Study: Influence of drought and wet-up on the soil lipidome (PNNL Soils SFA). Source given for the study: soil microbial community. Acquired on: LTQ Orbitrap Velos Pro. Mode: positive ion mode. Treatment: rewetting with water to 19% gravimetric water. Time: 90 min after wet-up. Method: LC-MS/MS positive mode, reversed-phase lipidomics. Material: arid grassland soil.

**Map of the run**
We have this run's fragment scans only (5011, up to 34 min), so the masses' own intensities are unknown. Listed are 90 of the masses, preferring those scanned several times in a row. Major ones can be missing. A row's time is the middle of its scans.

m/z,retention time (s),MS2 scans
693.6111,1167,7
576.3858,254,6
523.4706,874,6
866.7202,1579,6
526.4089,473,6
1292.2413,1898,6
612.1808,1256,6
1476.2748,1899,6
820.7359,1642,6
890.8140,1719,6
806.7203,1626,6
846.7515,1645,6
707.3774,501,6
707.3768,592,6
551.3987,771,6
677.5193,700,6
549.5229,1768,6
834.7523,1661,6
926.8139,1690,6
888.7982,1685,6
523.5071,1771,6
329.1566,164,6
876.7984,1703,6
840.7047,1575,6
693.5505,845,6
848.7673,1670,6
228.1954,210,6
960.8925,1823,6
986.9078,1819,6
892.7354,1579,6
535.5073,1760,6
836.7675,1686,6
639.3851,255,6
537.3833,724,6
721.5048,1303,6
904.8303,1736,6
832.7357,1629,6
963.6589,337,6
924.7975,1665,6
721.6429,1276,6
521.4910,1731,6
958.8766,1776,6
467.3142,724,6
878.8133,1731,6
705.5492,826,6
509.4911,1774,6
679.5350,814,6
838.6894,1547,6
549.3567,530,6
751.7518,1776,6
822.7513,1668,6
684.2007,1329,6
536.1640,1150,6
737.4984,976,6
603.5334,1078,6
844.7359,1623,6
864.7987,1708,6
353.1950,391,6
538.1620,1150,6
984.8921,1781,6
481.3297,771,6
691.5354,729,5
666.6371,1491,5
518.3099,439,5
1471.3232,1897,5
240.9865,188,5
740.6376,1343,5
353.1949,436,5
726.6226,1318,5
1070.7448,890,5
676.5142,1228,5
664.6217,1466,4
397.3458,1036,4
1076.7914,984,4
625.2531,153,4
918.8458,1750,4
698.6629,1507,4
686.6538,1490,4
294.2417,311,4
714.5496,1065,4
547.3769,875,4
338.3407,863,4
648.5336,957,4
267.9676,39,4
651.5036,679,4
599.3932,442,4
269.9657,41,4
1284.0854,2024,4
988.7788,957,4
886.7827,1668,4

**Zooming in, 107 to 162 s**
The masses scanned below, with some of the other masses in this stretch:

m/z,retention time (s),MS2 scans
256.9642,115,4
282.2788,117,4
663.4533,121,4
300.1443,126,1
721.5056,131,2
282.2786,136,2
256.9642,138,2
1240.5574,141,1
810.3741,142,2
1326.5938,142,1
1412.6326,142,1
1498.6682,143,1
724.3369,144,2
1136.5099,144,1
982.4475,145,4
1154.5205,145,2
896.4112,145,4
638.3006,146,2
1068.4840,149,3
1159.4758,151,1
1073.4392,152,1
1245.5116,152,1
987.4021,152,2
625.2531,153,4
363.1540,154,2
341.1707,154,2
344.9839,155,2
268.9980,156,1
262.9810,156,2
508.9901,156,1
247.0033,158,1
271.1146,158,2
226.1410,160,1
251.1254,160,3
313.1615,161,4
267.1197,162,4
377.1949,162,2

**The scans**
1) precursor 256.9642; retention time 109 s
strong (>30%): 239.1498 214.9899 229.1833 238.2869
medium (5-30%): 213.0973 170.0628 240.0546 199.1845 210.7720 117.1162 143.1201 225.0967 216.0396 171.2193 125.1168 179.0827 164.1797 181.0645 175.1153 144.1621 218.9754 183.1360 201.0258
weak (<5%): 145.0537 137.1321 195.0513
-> Likely inorganic or metal-containing ion. This scan alone may not settle the call. Confidence 0.78.

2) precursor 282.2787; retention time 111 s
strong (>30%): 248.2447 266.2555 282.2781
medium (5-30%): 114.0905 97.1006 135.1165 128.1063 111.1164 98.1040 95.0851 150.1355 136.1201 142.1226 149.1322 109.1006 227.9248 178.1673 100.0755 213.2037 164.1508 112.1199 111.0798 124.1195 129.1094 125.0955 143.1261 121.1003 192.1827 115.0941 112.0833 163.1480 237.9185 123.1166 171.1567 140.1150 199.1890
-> Composition C18H36NO+; not identified further. Much of the strong signal is not assigned to this ion.

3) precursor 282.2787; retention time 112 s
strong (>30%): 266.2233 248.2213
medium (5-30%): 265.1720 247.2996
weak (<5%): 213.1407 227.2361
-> Best ion formula, uncertain: C18H36NO+. Much of the strong signal is not assigned to this ion.

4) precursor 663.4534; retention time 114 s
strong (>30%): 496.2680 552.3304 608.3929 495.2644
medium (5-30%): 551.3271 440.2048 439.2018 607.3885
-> Composition C42H64O4P+; not identified further. Much of the strong signal is not assigned to this ion.

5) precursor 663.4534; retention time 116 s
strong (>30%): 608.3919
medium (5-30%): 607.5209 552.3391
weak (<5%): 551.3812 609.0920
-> Composition C42H64O4P+; not identified further. This scan alone may not settle the call. Much of the strong signal is not assigned to this ion.

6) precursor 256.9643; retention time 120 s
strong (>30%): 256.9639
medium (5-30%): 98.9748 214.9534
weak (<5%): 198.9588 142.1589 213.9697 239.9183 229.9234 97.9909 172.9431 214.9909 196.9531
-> Likely inorganic or metal-containing ion. Confidence 0.80.

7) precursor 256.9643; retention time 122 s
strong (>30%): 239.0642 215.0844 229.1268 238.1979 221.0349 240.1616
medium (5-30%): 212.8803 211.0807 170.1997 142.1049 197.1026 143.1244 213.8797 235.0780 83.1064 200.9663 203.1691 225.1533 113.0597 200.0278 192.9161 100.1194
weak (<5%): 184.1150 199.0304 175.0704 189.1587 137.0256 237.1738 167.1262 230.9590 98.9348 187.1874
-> Likely inorganic or metal-containing ion. This scan alone may not settle the call. Confidence 0.78.

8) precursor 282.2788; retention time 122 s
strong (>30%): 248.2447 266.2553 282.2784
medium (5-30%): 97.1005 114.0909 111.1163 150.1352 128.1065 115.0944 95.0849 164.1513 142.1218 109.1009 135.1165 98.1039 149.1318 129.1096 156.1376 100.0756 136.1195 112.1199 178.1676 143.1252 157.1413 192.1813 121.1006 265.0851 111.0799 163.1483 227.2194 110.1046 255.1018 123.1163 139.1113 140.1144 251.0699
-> Composition C18H36NO+; not identified further. Much of the strong signal is not assigned to this ion.

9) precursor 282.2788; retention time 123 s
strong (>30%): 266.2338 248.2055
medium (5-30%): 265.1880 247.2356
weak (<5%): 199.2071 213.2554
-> Best ion formula, uncertain: C18H36NO+. This scan alone may not settle the call. Much of the strong signal is not assigned to this ion.

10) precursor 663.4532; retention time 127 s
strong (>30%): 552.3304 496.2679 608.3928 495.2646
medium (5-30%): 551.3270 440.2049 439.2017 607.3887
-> Composition C42H64O4P+; not identified further. Much of the strong signal is not assigned to this ion.

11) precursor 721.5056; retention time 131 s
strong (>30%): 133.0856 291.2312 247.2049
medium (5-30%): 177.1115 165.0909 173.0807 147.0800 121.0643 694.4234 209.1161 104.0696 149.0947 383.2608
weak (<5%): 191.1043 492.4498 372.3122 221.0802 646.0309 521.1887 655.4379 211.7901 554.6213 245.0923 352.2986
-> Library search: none. No confident formula. Fragments with one fitting formula: 165.0909 C10H13O2+, 133.0856 C6H13O3+, 121.0643 C8H9O+, 104.0696 C4H10NO2+.

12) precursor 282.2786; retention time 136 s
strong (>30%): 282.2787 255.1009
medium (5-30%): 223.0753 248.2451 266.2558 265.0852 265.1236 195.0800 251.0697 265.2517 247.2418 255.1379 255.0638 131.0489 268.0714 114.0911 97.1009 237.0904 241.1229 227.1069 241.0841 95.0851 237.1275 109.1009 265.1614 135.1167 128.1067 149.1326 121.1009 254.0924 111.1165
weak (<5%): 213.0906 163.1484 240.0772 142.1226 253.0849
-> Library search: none. No confident formula. Neutral losses: NH3 to 265.2517, H2O + NH3 to 247.2418. Fragments with one fitting formula: 142.1226 C8H16NO+, 128.1067 C7H14NO+, 114.0911 C6H12NO+, 111.1165 C8H15+, 109.1009 C8H13+, 97.1009 C7H13+, 95.0851 C7H11+.

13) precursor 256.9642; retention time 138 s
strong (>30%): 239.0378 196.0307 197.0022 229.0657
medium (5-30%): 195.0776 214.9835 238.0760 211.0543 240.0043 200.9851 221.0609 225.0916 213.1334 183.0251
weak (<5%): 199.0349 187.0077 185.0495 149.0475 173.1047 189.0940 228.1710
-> Likely inorganic or metal-containing ion. This scan alone may not settle the call. Confidence 0.78.

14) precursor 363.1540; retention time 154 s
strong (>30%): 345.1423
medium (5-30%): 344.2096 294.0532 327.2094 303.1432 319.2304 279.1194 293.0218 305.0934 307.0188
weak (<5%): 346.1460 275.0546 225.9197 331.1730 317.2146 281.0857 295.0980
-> Best ion formula, uncertain: C18H23N2O6+. Confidence 0.51.
Annotated peaks:
  345.1423: C18H21N2O5+ (loss of H2O)
  275.0546: C14H11O6+ (loss of C4H12N2)

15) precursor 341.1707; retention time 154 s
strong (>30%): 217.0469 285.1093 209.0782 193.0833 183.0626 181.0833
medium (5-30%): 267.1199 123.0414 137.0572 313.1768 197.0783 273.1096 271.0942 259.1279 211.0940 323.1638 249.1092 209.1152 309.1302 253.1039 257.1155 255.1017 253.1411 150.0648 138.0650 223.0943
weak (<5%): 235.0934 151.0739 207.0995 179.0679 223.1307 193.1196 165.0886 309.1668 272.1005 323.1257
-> Best ion formula, uncertain: C19H26NaO4+. Another ion of the same compound would help confirm this. Confidence 0.58.
Annotated peaks:
  313.1768: C18H26NaO3+ (loss of CO)
  285.1093: C15H18NaO4+ (loss of C4H8)
  273.1096: C14H18NaO4+ (loss of C5H8)
  271.0942: C14H16NaO4+ (loss of C5H10)
  257.1155: C16H17O3+
  253.1411: C12H22NaO4+ (loss of C7H4)
  249.1092: C12H18NaO4+ (loss of C7H8)
  235.0934: C11H16NaO4+
  223.1307: C11H20NaO3+
  223.0943: C10H16NaO4+
  217.0469: C10H10NaO4+
  211.0940: C9H16NaO4+
  209.0782: C9H14NaO4+
  207.0995: C10H16NaO3+
  197.0783: C8H14NaO4+
  193.1196: C10H18NaO2+
  193.0833: C9H14NaO3+
  183.0626: C7H12NaO4+
  181.0833: C8H14NaO3+
  179.0679: C8H12NaO3+
  165.0886: C8H14NaO2+
  137.0572: C6H10NaO2+
  123.0414: C5H8NaO2+

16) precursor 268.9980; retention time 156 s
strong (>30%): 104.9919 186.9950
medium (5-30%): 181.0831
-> Likely salt cluster ion: C6H9O6Na4+. This scan alone may not settle the call. Confidence 0.95.

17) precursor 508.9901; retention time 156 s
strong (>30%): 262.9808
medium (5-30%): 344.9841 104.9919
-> Likely inorganic or metal-containing ion. Confidence 0.80.

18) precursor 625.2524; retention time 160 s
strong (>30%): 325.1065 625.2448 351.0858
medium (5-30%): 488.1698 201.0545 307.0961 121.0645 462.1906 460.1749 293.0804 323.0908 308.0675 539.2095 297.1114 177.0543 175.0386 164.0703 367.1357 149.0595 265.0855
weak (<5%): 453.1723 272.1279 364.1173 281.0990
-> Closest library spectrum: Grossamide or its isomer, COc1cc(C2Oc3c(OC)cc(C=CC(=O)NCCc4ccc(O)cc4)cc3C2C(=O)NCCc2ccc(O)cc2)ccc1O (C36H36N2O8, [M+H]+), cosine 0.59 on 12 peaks; too weak to name it. Ranked ion formulas (unconfirmed): C36H37N2O8+ 0.21. Fragments with one fitting formula: 121.0645 C8H9O+.

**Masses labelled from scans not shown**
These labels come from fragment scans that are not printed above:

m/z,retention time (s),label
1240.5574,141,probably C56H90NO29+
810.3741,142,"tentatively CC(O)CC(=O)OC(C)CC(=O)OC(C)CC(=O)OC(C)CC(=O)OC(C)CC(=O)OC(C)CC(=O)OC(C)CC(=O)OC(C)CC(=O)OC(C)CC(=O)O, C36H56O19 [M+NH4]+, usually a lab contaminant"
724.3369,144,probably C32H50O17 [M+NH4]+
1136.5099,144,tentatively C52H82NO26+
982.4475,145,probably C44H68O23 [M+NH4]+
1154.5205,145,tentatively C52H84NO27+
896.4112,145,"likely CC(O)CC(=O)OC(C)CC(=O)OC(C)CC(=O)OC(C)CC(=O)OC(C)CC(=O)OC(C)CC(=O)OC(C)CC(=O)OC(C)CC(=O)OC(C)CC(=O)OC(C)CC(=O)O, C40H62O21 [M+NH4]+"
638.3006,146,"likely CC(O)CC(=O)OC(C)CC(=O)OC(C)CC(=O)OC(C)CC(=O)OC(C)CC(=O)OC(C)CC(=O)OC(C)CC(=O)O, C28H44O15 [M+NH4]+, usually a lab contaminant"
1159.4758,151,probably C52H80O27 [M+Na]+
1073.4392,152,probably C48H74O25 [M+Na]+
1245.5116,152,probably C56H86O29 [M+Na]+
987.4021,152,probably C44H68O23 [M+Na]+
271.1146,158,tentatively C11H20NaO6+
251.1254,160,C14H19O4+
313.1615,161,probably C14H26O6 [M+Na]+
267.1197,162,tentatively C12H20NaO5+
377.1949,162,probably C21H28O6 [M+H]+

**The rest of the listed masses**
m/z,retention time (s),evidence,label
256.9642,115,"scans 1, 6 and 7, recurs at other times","probably an inorganic or metal-containing ion (perhaps background, or a peak's tail)"
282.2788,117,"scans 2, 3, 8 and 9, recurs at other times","probably C18H36NO+ (the spectrum may be mixed) (perhaps background, or a peak's tail)"
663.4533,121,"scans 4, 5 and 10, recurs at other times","probably C42H64O4P+ (the spectrum may be mixed) (perhaps background, or a peak's tail)"
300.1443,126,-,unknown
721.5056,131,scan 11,unknown
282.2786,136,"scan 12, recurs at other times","unknown (perhaps background, or a peak's tail)"
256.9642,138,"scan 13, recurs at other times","probably an inorganic or metal-containing ion (perhaps background, or a peak's tail)"
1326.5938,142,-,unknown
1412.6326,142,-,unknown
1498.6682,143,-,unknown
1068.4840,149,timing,probably [M+NH4]+ of the molecule that gives 1073.4392 (C48H74O25)
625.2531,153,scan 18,unknown
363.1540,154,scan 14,tentatively C18H23N2O6+
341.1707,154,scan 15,tentatively C19H26NaO4+
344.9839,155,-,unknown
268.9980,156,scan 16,probably a salt cluster ion
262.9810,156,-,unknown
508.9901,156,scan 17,probably an inorganic or metal-containing ion
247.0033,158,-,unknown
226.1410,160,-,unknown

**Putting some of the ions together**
- At 152 s, 2 masses probably come from one molecule, C48H74O25: 1073.4392 [M+Na]+ and 1068.4840 [M+NH4]+.